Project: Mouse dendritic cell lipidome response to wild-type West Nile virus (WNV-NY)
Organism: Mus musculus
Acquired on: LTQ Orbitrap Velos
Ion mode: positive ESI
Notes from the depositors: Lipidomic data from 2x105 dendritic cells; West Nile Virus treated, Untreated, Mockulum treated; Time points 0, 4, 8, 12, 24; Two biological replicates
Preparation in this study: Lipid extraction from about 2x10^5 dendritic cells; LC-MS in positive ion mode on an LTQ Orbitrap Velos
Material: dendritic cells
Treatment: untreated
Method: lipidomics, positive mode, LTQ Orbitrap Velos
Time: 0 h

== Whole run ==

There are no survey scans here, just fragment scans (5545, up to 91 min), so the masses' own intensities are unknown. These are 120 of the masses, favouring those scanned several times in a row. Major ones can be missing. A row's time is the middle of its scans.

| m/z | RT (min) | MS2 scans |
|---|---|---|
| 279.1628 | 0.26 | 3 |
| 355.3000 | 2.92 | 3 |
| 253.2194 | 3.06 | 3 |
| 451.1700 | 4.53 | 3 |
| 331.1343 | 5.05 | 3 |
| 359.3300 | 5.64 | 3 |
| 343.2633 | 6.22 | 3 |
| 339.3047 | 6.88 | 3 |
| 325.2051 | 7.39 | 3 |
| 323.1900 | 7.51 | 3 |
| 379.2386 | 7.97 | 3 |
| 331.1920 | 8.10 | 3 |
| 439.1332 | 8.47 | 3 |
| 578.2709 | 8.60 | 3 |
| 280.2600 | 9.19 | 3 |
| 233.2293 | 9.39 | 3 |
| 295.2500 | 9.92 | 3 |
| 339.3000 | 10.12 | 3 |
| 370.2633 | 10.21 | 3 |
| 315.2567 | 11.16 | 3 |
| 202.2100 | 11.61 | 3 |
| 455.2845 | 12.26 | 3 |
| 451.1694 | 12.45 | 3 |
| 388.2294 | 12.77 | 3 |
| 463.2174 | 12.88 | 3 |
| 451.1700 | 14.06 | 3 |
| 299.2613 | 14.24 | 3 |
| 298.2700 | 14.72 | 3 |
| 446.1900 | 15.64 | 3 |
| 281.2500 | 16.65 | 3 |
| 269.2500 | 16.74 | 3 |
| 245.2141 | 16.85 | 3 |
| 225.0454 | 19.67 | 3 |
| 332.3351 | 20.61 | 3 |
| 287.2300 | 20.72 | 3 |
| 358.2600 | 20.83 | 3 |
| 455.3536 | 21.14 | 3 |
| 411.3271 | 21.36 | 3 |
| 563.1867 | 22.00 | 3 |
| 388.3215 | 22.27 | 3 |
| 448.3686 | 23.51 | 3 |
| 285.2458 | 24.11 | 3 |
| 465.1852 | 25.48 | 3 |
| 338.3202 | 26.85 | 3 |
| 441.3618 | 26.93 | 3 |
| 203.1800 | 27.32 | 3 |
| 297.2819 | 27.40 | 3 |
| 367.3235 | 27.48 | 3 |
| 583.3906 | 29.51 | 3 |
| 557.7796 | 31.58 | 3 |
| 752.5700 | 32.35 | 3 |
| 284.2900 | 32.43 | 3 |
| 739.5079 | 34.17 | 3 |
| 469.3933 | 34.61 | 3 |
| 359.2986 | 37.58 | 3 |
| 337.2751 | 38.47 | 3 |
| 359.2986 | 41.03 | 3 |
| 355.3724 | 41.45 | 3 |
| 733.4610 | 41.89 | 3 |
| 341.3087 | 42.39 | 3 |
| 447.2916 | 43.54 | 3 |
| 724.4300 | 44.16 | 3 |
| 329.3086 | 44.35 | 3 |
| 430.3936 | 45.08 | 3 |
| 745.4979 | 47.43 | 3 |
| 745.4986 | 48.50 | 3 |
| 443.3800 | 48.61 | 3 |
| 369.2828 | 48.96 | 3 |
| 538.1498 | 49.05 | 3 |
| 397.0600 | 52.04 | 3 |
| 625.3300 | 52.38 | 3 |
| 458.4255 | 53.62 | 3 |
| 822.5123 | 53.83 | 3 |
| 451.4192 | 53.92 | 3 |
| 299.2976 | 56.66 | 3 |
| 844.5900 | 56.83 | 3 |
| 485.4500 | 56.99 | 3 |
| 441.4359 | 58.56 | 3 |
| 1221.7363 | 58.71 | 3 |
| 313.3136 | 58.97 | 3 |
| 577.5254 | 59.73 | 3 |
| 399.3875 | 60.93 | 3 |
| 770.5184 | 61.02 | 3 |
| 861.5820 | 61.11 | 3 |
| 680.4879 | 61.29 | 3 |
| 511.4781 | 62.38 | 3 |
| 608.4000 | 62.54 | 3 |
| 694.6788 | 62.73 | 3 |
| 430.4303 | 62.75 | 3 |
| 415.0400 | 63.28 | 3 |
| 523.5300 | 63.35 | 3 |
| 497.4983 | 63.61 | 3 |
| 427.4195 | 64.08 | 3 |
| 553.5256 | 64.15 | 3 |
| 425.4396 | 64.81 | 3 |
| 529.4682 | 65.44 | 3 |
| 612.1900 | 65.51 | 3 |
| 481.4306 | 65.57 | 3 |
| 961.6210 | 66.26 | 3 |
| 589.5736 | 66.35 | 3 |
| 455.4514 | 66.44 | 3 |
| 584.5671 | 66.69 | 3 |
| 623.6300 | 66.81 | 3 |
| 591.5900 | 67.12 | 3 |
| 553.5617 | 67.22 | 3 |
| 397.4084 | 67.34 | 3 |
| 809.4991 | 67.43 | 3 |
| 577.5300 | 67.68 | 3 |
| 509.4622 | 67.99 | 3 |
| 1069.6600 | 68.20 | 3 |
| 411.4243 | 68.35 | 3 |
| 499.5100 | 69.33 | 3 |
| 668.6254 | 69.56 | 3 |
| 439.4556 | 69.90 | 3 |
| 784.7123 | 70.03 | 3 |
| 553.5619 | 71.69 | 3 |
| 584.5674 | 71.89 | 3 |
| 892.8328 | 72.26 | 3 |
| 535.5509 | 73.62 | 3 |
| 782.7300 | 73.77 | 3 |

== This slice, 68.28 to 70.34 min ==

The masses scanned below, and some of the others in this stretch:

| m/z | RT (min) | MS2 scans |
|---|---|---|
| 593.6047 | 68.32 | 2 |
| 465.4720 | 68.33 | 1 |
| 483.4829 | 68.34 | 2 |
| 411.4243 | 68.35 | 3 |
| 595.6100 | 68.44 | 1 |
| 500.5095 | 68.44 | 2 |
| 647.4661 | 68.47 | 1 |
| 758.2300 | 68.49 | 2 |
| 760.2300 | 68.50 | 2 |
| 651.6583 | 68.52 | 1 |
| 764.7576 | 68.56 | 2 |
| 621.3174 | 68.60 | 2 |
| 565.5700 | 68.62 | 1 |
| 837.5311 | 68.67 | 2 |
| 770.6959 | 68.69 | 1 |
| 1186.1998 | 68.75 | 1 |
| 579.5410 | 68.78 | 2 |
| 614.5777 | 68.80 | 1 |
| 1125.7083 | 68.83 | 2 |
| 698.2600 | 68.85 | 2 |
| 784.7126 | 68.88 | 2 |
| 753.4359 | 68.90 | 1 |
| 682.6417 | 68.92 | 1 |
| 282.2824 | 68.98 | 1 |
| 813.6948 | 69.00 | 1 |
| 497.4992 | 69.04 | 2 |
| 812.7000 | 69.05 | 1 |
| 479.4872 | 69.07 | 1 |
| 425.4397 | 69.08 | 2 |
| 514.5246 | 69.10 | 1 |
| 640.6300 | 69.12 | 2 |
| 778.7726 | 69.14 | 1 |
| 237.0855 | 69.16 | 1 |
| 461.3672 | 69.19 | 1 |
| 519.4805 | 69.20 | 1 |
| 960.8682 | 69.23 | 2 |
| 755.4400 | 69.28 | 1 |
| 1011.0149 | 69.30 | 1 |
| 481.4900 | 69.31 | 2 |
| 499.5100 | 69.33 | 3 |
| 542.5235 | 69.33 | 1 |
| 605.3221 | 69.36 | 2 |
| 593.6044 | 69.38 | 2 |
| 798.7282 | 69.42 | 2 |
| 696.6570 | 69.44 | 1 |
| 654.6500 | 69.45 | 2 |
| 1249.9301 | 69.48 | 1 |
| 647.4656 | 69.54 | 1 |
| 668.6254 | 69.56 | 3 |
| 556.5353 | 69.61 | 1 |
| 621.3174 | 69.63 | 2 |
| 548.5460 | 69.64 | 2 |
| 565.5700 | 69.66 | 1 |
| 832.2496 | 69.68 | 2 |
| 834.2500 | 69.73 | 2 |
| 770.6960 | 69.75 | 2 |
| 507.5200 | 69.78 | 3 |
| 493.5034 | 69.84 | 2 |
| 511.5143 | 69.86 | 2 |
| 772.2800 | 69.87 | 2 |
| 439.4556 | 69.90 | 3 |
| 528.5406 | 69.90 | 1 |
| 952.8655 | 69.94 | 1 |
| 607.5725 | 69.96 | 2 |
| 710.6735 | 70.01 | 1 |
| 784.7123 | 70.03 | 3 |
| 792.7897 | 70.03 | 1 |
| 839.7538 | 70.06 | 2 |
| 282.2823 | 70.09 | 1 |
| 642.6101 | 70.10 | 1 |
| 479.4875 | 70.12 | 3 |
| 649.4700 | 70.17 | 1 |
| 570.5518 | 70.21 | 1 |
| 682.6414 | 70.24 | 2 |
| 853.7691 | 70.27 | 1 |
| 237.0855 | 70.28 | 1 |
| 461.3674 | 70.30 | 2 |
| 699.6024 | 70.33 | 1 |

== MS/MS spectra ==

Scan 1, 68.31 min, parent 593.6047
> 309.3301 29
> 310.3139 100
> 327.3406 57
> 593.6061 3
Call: Tentatively CCCCCCCCCCCCCCCCCC(=O)NCCNC(=O)CCCCCCCCCCCCCCCCC or a related isomer (C38H76N2O2, [M+H]+). (p = 0.65). Likely class: Fatty Acyls. This scan alone may not settle the call.
Fragment ions: 593.6061 C38H77N2O2+ (precursor) | 327.3406 C20H43N2O+ | 310.3139 C20H40NO+ | 309.3301 C20H41N2+

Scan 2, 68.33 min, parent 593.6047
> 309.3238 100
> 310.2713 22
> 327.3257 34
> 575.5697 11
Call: The ion is C38H77N2O2+. This scan alone may not settle the call.

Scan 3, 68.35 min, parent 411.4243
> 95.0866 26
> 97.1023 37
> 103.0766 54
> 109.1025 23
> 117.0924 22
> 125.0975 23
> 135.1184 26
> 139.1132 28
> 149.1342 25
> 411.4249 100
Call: Ion C27H55O2+, likely [M+H]+ of C27H54O2; structure open. (p = 0.91). Likely class: Fatty Acyls.
Ranked candidates for C27H54O2 [M+H]+: Methyl hexacosanoate, CCCCCCCCCCCCCCCCCCCCCCCCCC(=O)OC: 0.33 | 3-methylbutyl docosanoate, CCCCCCCCCCCCCCCCCCCCCC(=O)OCCC(C)C: 0.03 | not listed: 0.64
Fragment ions: 411.4249 C27H55O2+ (precursor) | 149.1342 C11H17+ | 139.1132 C9H15O+ | 135.1184 C10H15+ | 125.0975 C8H13O+ | 117.0924 C6H13O2+ | 109.1025 C8H13+ | 103.0766 C5H11O2+ | 97.1023 C7H13+ | 95.0866 C7H11+

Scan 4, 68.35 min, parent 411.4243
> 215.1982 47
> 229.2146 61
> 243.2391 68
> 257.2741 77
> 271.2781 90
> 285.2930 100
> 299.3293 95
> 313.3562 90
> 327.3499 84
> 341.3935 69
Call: Tentative composition C27H55O2+. This scan alone may not settle the call. Much of the strong signal is not assigned to this ion.

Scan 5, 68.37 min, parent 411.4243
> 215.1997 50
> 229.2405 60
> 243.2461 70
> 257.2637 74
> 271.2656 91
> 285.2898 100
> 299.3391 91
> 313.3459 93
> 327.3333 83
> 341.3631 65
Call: Tentative composition C27H55O2+. This scan alone may not settle the call. Much of the strong signal is not assigned to this ion.

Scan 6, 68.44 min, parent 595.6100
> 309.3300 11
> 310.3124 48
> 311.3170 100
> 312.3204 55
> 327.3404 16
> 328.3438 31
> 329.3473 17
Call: Tentative composition C38H77N2O2+. The selected precursor is its M+2 isotope peak. (p = 0.65)

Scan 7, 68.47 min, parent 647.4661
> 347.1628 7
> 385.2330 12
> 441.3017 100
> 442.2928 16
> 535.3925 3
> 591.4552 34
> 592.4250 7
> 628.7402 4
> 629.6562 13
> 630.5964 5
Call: [M+H]+ of C42H63O3P; best candidate, uncertain: Irgafos 168, CC(C)(C)c1ccc(OP(Oc2ccc(C(C)(C)C)cc2C(C)(C)C)Oc2ccc(C(C)(C)C)cc2C(C)(C)C)c(C(C)(C)C)c1. (p = 0.55). Likely class: Benzene and substituted derivatives. This scan alone may not settle the call.
Ranked candidates for C42H63O3P [M+H]+: Irgafos 168, CC(C)(C)c1ccc(OP(Oc2ccc(C(C)(C)C)cc2C(C)(C)C)Oc2ccc(C(C)(C)C)cc2C(C)(C)C)c(C(C)(C)C)c1: 0.55 | tris(3,5-ditert-butylphenyl) phosphite, CC(C)(C)c1cc(OP(Oc2cc(C(C)(C)C)cc(C(C)(C)C)c2)Oc2cc(C(C)(C)C)cc(C(C)(C)C)c2)cc(C(C)(C)C)c1: 0.03 | not listed: 0.42

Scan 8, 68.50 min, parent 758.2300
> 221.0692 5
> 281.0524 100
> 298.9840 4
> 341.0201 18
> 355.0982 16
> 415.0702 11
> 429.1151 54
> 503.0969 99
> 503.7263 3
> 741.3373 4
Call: Likely siloxane background ion. This scan alone may not settle the call. (p = 0.93)

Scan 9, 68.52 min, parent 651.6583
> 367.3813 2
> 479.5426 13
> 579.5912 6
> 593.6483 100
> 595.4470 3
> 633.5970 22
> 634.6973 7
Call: Likely inorganic or metal-containing ion. This scan alone may not settle the call. (p = 0.71)

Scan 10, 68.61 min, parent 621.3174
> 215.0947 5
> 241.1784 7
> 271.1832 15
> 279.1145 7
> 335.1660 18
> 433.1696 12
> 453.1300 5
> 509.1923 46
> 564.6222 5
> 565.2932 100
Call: Ion C33H51O7P2+, likely [M+H]+ of C33H50O7P2; structure open. (p = 0.89). Likely class: Benzene and substituted derivatives. This scan alone may not settle the call.
Ranked candidates for C33H50O7P2 [M+H]+: CC(C)(C)c1ccc(OP2OCC3(CO2)COP(=O)(Oc2ccc(C(C)(C)C)cc2C(C)(C)C)OC3)c(C(C)(C)C)c1: 0.29 | CC(C)(C)c1ccc(OP2(=O)OCC3(CO2)COP(=O)(c2ccc(C(C)(C)C)cc2C(C)(C)C)OC3)c(C(C)(C)C)c1 (in silico): 0.03 | not listed: 0.68
Fragment ions: 565.2932 C30H47O6P2+ (loss of C3H4O) | 509.1923 C25H35O7P2+ | 453.1300 C21H27O7P2+ | 433.1696 C23H31O4P2+

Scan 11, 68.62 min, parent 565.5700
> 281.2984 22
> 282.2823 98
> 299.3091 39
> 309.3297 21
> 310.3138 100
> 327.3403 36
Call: [M+H]+ of C36H72N2O2; probably N-[2-(hexadecanoylamino)ethyl]octadecanamide, CCCCCCCCCCCCCCCCCC(=O)NCCNC(=O)CCCCCCCCCCCCCCC or a near isomer. (p = 0.73). Likely class: Fatty Acyls.
Fragment ions: 327.3403 C20H43N2O+ | 310.3138 C20H40NO+ | 309.3297 C20H41N2+ | 299.3091 C18H39N2O+ | 282.2823 C18H36NO+ | 281.2984 C18H37N2+

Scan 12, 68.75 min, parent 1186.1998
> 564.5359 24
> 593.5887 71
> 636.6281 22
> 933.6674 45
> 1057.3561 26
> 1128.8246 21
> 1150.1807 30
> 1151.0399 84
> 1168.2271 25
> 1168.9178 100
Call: The ion is C76H153N4O4+. Another ion of the same compound would help confirm this.

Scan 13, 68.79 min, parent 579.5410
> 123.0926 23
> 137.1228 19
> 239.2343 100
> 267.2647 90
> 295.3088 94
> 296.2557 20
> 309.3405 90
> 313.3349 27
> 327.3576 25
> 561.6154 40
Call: The ion is C37H71O4+. This scan alone may not settle the call. Much of the strong signal is not assigned to this ion.

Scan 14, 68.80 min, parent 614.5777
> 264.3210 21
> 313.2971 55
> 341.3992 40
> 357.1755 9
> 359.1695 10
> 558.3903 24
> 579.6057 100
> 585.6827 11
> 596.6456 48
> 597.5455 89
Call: Tentative composition C37H76NO5+. This scan alone may not settle the call.

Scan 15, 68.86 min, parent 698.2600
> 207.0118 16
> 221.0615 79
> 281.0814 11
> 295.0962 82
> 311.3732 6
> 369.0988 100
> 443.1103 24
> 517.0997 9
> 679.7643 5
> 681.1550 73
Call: Likely siloxane background ion. This scan alone may not settle the call. (p = 0.93)

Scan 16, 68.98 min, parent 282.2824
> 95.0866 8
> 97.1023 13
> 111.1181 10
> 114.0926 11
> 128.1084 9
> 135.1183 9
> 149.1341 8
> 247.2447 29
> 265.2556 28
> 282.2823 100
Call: Probably FA 18:1 amide, C18H35NO, as [M+H]+. (p = 0.75).
Fragment ions: 282.2823 C18H36NO+ (precursor) | 265.2556 C18H33O+ (loss of NH3) | 247.2447 C18H31+ (loss of H2O + NH3) | 149.1341 C11H17+ | 135.1183 C10H15+ | 128.1084 C7H14NO+ | 114.0926 C6H12NO+ | 111.1181 C8H15+ | 97.1023 C7H13+ | 95.0866 C7H11+

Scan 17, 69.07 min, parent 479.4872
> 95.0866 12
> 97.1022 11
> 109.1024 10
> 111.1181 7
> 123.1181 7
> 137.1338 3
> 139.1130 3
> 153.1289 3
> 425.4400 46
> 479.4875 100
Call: Tentative composition C32H63O2+. (p = 0.58).
Fragment ions: 479.4875 C32H63O2+ (precursor) | 425.4400 C28H57O2+ (loss of C4H6) | 153.1289 C10H17O+ | 139.1130 C9H15O+ | 137.1338 C10H17+ | 123.1181 C9H15+ | 111.1181 C8H15+ | 109.1024 C8H13+ | 97.1022 C7H13+ | 95.0866 C7H11+

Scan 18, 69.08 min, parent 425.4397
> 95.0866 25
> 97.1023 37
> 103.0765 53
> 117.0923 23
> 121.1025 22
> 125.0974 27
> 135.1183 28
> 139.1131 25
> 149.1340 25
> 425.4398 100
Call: Tentatively methyl heptacosanoate, CCCCCCCCCCCCCCCCCCCCCCCCCCC(=O)OC or a related isomer (C28H56O2, [M+H]+). (p = 0.50).
Ranked candidates for C28H56O2 [M+H]+: methyl heptacosanoate, CCCCCCCCCCCCCCCCCCCCCCCCCCC(=O)OC: 0.21 | ethyl hexacosanoate, CCCCCCCCCCCCCCCCCCCCCCCCCC(=O)OCC: 0.04 | octacosanoate, CCCCCCCCCCCCCCCCCCCCCCCCCCCC(=O)O: 0.03 | not listed: 0.72
Fragment ions: 425.4398 C28H57O2+ (precursor) | 149.1340 C11H17+ | 139.1131 C9H15O+ | 135.1183 C10H15+ | 125.0974 C8H13O+ | 121.1025 C9H13+ | 117.0923 C6H13O2+ | 103.0765 C5H11O2+ | 97.1023 C7H13+ | 95.0866 C7H11+

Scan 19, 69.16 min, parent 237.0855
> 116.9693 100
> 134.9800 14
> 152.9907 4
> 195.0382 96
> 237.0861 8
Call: Reads as calcium adduct ion (CaC8H21O3S+). This scan alone may not settle the call. (p = 0.89)

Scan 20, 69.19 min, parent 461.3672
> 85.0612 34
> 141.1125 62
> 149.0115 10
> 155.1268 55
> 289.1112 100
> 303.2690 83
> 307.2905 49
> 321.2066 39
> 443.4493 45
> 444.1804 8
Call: Tentative composition C29H49O4+. This scan alone may not settle the call. Much of the strong signal is not assigned to this ion.

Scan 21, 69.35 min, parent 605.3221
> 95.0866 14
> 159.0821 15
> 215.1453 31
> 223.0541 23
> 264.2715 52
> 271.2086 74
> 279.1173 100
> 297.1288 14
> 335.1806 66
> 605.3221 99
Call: [M+H]+ of C33H50O6P2; best candidate, uncertain: Bis (2,4-di-tert-butylphenyl) pentaerythritol diphosphite, CC(C)(C)c1ccc(OP2OCC3(CO2)COP(Oc2ccc(C(C)(C)C)cc2C(C)(C)C)OC3)c(C(C)(C)C)c1. This scan alone may not settle the call. (p = 0.51).
Ranked candidates for C33H50O6P2 [M+H]+: Bis (2,4-di-tert-butylphenyl) pentaerythritol diphosphite, CC(C)(C)c1ccc(OP2OCC3(CO2)COP(Oc2ccc(C(C)(C)C)cc2C(C)(C)C)OC3)c(C(C)(C)C)c1: 0.51 | not listed: 0.49
Fragment ions: 605.3221 C33H51O6P2+ (precursor) | 271.2086 C19H27O+ | 215.1453 C15H19O+ | 159.0821 C11H11O+ | 95.0866 C7H11+

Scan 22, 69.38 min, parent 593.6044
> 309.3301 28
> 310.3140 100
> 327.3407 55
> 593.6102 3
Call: Ion C38H77N2O2+, likely [M+H]+ of C38H76N2O2; structure open. This scan alone may not settle the call. (p = 0.73).
Ranked candidates for C38H76N2O2 [M+H]+: CCCCCCCCCCCCCCCCCC(=O)NCCNC(=O)CCCCCCCCCCCCCCCCC: 0.39 | CC(C)CCCCCCCCCCCCCCC(=O)NCCNC(=O)CCCCCCCCCCCCCCC(C)C: 0.05 | not listed: 0.56
Fragment ions: 593.6102 C38H77N2O2+ (precursor) | 327.3407 C20H43N2O+ | 310.3140 C20H40NO+ | 309.3301 C20H41N2+

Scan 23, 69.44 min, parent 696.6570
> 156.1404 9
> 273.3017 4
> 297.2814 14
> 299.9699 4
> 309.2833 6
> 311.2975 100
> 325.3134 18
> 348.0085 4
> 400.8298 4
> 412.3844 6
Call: The ion is C43H86NO5+. (p = 0.99).
Ranked candidates: 2-hydroxyethyl-methyl-bis(2-octadecanoyloxyethyl)azanium, CCCCCCCCCCCCCCCCCC(=O)OCC[N+](C)(CCO)CCOC(=O)CCCCCCCCCCCCCCCCC as [M]+: 0.28 | CCCCCCCCCCCCCCCCCC(=O)OCCN(CCCO)CCOC(=O)CCCCCCCCCCCCCCCCC as [M+H]+: 0.06 | not listed: 0.66
Fragment ions: 412.3844 C25H50NO3+ | 325.3134 C21H41O2+ | 311.2975 C20H39O2+ | 309.2833 C20H37O2+ | 297.2814 C19H37O2+ | 156.1404 C9H18NO+

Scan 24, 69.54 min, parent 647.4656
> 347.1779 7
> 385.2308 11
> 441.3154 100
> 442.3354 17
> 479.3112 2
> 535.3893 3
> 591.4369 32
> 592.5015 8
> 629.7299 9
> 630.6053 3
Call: Tentative composition C42H64O3P+. This scan alone may not settle the call.

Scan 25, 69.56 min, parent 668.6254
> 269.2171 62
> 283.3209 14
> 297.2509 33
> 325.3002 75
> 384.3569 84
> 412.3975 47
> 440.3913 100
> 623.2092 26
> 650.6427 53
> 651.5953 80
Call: Ion C41H82NO5+, likely [M+H]+ of C41H81NO5; structure open. (p = 0.87). Likely class: Fatty Acyls. This scan alone may not settle the call.
Fragment ions: 651.5953 C41H79O5+ (loss of NH3)

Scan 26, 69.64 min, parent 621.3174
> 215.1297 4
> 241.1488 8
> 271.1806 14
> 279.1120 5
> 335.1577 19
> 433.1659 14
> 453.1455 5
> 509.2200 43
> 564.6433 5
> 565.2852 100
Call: Ion C33H51O7P2+, likely [M+H]+ of C33H50O7P2; structure open. (p = 0.89). Likely class: Benzene and substituted derivatives. This scan alone may not settle the call.
Ranked candidates for C33H50O7P2 [M+H]+: CC(C)(C)c1ccc(OP2OCC3(CO2)COP(=O)(Oc2ccc(C(C)(C)C)cc2C(C)(C)C)OC3)c(C(C)(C)C)c1: 0.29 | CC(C)(C)c1ccc(OP2(=O)OCC3(CO2)COP(=O)(c2ccc(C(C)(C)C)cc2C(C)(C)C)OC3)c(C(C)(C)C)c1 (in silico): 0.03 | not listed: 0.68
Fragment ions: 565.2852 C30H47O6P2+ (loss of C3H4O) | 215.1297 C11H19O4+

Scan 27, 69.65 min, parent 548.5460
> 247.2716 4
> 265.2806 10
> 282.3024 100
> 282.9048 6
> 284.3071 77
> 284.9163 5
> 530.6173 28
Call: The ion is C36H70NO2+. This scan alone may not settle the call. Much of the strong signal is not assigned to this ion.

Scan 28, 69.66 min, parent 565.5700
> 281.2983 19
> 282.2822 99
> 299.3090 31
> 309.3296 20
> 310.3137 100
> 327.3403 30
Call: [M+H]+ of C36H72N2O2; probably N-[2-(hexadecanoylamino)ethyl]octadecanamide, CCCCCCCCCCCCCCCCCC(=O)NCCNC(=O)CCCCCCCCCCCCCCC or a near isomer. (p = 0.73). Likely class: Fatty Acyls.
Fragment ions: 327.3403 C20H43N2O+ | 310.3137 C20H40NO+ | 309.3296 C20H41N2+ | 299.3090 C18H39N2O+ | 282.2822 C18H36NO+ | 281.2983 C18H37N2+

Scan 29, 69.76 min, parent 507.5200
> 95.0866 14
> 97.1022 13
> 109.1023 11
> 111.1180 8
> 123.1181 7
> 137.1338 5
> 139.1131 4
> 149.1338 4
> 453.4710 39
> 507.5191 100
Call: Tentative composition C34H67O2+. (p = 0.52).
Fragment ions: 507.5191 C34H67O2+ (precursor) | 453.4710 C30H61O2+ (loss of C4H6) | 149.1338 C11H17+ | 139.1131 C9H15O+ | 137.1338 C10H17+ | 123.1181 C9H15+ | 111.1180 C8H15+ | 109.1023 C8H13+ | 97.1022 C7H13+ | 95.0866 C7H11+

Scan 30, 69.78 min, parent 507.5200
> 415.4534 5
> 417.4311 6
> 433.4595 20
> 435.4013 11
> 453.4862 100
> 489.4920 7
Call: Tentative composition C34H67O2+. This scan alone may not settle the call.

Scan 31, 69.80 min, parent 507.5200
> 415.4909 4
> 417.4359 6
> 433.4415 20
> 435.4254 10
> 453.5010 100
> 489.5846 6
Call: Tentative composition C34H67O2+. This scan alone may not settle the call.

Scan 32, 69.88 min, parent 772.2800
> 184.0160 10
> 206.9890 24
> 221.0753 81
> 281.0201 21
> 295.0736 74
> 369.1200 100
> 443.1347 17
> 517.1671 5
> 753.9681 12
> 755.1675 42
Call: Likely siloxane background ion. This scan alone may not settle the call. (p = 0.93)

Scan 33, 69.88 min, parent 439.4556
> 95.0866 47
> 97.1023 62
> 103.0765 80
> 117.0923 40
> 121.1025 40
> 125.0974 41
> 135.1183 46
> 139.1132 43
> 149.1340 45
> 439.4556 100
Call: Ion C29H59O2+, likely [M+H]+ of C29H58O2; structure open. (p = 0.95). Likely class: Fatty Acyls.
Ranked candidates for C29H58O2 [M+H]+: Methyl octacosanoate, CCCCCCCCCCCCCCCCCCCCCCCCCCCC(=O)OC: 0.24 | ethyl heptacosanoate, CCCCCCCCCCCCCCCCCCCCCCCCCCC(=O)OCC: 0.04 | pentyl tetracosanoate, CCCCCCCCCCCCCCCCCCCCCCCC(=O)OCCCCC: 0.04 | not listed: 0.68
Fragment ions: 439.4556 C29H59O2+ (precursor) | 149.1340 C11H17+ | 139.1132 C9H15O+ | 135.1183 C10H15+ | 125.0974 C8H13O+ | 121.1025 C9H13+ | 117.0923 C6H13O2+ | 103.0765 C5H11O2+ | 97.1023 C7H13+ | 95.0866 C7H11+

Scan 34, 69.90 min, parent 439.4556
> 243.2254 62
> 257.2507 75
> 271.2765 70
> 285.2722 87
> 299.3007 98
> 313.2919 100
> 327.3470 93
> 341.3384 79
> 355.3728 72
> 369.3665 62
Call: The ion is C29H59O2+. This scan alone may not settle the call. Much of the strong signal is not assigned to this ion.

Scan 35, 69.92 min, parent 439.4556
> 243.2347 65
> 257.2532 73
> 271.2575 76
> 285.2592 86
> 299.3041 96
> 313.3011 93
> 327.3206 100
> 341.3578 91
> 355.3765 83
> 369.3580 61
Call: The ion is C29H59O2+. This scan alone may not settle the call. Much of the strong signal is not assigned to this ion.

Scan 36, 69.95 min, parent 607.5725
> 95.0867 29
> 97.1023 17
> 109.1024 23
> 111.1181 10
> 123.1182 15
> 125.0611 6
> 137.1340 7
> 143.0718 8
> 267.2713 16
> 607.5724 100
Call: The ion is C39H75O4+. (p = 1.00). Likely class: Glycerolipids.
Fragment ions: 607.5724 C39H75O4+ (precursor) | 267.2713 C18H35O+ | 143.0718 C7H11O3+ | 137.1340 C10H17+ | 125.0611 C7H9O2+ | 123.1182 C9H15+ | 111.1181 C8H15+ | 109.1024 C8H13+ | 97.1023 C7H13+ | 95.0867 C7H11+

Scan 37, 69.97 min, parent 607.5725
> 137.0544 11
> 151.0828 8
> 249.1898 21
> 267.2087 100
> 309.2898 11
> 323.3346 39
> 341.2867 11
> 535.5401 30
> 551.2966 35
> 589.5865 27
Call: The ion is C39H75O4+. This scan alone may not settle the call.

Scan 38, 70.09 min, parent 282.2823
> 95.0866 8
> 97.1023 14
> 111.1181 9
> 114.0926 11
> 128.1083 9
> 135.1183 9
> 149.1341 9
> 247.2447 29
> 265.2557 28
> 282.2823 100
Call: Probably FA 18:1 amide, C18H35NO, as [M+H]+. (p = 0.75).
Fragment ions: 282.2823 C18H36NO+ (precursor) | 265.2557 C18H33O+ (loss of NH3) | 247.2447 C18H31+ (loss of H2O + NH3) | 149.1341 C11H17+ | 135.1183 C10H15+ | 128.1083 C7H14NO+ | 114.0926 C6H12NO+ | 111.1181 C8H15+ | 97.1023 C7H13+ | 95.0866 C7H11+

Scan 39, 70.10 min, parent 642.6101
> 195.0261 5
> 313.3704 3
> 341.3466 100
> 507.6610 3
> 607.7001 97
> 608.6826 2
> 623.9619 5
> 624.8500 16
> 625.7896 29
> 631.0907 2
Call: Tentative composition C39H80NO5+. This scan alone may not settle the call. Much of the strong signal is not assigned to this ion.

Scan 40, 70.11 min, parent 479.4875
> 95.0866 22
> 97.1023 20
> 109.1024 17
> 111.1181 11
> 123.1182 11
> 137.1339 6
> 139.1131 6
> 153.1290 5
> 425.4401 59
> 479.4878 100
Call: Tentative composition C32H63O2+. (p = 0.58).
Fragment ions: 479.4878 C32H63O2+ (precursor) | 425.4401 C28H57O2+ (loss of C4H6) | 153.1290 C10H17O+ | 139.1131 C9H15O+ | 137.1339 C10H17+ | 123.1182 C9H15+ | 111.1181 C8H15+ | 109.1024 C8H13+ | 97.1023 C7H13+ | 95.0866 C7H11+

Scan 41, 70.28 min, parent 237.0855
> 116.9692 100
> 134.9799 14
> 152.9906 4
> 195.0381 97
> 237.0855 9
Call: Reads as calcium adduct ion (CaC8H21O3S+). This scan alone may not settle the call. (p = 0.81)

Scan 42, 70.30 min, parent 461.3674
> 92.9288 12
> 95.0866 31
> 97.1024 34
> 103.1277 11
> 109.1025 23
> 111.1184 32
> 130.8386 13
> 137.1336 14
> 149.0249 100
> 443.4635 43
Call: Tentative composition C29H49O4+. This scan alone may not settle the call. (p = 0.68).
Ranked candidates for C29H48O4 [M+H]+: 1-O-decyl 2-O-undecyl benzene-1,2-dicarboxylate, CCCCCCCCCCCOC(=O)c1ccccc1C(=O)OCCCCCCCCCC: 0.15 | 1-O-decyl 2-O-(9-methyldecyl) benzene-1,2-dicarboxylate, CCCCCCCCCCOC(=O)c1ccccc1C(=O)OCCCCCCCCC(C)C: 0.05 | 2-O-(8-methylnonyl) 1-O-undecyl benzene-1,2-dicarboxylate, CCCCCCCCCCCOC(=O)c1ccccc1C(=O)OCCCCCCCC(C)C: 0.03 | not listed: 0.77
Fragment ions: 149.0249 C8H5O3+ | 137.1336 C10H17+ | 111.1184 C8H15+ | 109.1025 C8H13+ | 97.1024 C7H13+ | 95.0866 C7H11+

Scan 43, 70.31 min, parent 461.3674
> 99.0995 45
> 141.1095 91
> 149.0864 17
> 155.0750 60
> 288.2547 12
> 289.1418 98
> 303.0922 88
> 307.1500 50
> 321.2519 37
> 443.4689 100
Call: Tentative composition C29H49O4+. This scan alone may not settle the call. Much of the strong signal is not assigned to this ion.

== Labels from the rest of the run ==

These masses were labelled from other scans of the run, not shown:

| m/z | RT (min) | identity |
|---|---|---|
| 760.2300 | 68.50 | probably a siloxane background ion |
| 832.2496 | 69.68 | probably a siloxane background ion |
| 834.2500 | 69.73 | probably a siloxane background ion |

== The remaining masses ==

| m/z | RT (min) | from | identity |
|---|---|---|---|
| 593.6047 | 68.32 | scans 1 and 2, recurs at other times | tentatively CCCCCCCCCCCCCCCCCC(=O)NCCNC(=O)CCCCCCCCCCCCCCCCC or an isomer, C38H76N2O2 [M+H]+, usually a lab contaminant (perhaps background, or a peak's tail) |
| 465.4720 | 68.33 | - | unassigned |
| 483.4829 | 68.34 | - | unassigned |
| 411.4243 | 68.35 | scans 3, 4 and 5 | probably C27H54O2 [M+H]+ |
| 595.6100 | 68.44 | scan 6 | perhaps an isotope peak of C38H77N2O2+ |
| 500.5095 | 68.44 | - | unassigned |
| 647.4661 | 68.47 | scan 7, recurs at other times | tentatively Irgafos 168, C42H63O3P [M+H]+, usually a lab contaminant (perhaps background, or a peak's tail) |
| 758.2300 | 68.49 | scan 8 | probably a siloxane background ion |
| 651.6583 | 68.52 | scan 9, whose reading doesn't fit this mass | unassigned |
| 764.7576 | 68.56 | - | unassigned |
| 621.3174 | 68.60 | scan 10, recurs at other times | probably C33H50O7P2 [M+H]+ (perhaps background, or a peak's tail) |
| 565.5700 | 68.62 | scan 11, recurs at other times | likely N-[2-(hexadecanoylamino)ethyl]octadecanamide or an isomer, C36H72N2O2 [M+H]+, usually a lab contaminant (perhaps background, or a peak's tail) |
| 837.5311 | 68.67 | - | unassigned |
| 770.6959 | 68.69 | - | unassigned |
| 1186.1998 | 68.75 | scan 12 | probably C76H153N4O4+ |
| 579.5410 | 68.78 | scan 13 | probably C37H71O4+ (the spectrum may be mixed) |
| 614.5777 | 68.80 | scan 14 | tentatively C37H76NO5+ |
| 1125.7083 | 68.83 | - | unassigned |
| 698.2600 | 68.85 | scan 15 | probably a siloxane background ion |
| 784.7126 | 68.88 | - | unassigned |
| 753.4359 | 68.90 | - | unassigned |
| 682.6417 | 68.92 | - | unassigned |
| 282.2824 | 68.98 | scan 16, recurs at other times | likely FA 18:1 amide, C18H35NO [M+H]+, usually a lab contaminant (perhaps background, or a peak's tail) |
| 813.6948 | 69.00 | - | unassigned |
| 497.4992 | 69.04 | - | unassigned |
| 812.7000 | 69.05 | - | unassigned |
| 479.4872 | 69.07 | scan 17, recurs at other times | tentatively C32H63O2+ (perhaps background, or a peak's tail) |
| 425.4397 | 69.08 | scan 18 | tentatively methyl heptacosanoate or an isomer, C28H56O2 [M+H]+ |
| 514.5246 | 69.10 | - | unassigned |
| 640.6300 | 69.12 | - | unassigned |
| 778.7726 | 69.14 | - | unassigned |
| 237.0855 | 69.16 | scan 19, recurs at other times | probably a calcium adduct ion (perhaps background, or a peak's tail) |
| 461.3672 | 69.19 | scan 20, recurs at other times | tentatively C29H49O4+ (the spectrum may be mixed) (perhaps background, or a peak's tail) |
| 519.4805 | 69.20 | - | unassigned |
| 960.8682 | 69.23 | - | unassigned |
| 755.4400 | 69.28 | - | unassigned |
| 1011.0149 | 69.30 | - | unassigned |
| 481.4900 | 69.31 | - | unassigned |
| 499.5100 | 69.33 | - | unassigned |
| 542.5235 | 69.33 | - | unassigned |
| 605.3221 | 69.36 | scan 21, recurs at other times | tentatively Bis (2,4-di-tert-butylphenyl) pentaerythritol diphosphite, C33H50O6P2 [M+H]+, usually a lab contaminant (perhaps background, or a peak's tail) |
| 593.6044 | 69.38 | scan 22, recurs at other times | probably C38H76N2O2 [M+H]+ (perhaps background, or a peak's tail) |
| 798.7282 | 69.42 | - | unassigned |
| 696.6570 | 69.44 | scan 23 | C43H86NO5+ |
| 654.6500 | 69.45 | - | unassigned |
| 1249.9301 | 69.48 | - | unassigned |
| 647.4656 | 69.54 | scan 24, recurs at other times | tentatively C42H64O3P+ (perhaps background, or a peak's tail) |
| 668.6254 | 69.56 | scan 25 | probably C41H81NO5 [M+H]+ |
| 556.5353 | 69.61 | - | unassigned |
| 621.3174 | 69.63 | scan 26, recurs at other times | probably C33H50O7P2 [M+H]+ (perhaps background, or a peak's tail) |
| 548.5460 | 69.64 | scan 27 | probably C36H70NO2+ (the spectrum may be mixed) |
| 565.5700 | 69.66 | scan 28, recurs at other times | likely N-[2-(hexadecanoylamino)ethyl]octadecanamide or an isomer, C36H72N2O2 [M+H]+, usually a lab contaminant (perhaps background, or a peak's tail) |
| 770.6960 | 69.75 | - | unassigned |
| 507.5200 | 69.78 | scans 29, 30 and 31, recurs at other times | tentatively C34H67O2+ (perhaps background, or a peak's tail) |
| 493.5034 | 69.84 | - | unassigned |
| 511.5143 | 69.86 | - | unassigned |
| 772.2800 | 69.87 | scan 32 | probably a siloxane background ion |
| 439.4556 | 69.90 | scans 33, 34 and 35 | probably C29H58O2 [M+H]+ |
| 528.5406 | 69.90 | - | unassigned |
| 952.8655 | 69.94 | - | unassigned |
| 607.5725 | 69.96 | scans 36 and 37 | C39H75O4+ |
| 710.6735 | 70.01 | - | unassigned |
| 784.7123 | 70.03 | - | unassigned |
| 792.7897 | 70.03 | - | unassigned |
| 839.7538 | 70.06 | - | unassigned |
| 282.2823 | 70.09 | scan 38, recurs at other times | likely FA 18:1 amide, C18H35NO [M+H]+, usually a lab contaminant (perhaps background, or a peak's tail) |
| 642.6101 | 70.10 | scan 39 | tentatively C39H80NO5+ (the spectrum may be mixed) |
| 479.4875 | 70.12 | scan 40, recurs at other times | tentatively C32H63O2+ (perhaps background, or a peak's tail) |
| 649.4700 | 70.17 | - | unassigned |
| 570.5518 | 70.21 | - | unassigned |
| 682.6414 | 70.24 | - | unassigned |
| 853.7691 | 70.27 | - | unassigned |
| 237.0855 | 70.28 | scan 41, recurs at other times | probably a calcium adduct ion (perhaps background, or a peak's tail) |
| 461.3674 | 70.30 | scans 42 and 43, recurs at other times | tentatively C29H49O4+ (perhaps background, or a peak's tail) |
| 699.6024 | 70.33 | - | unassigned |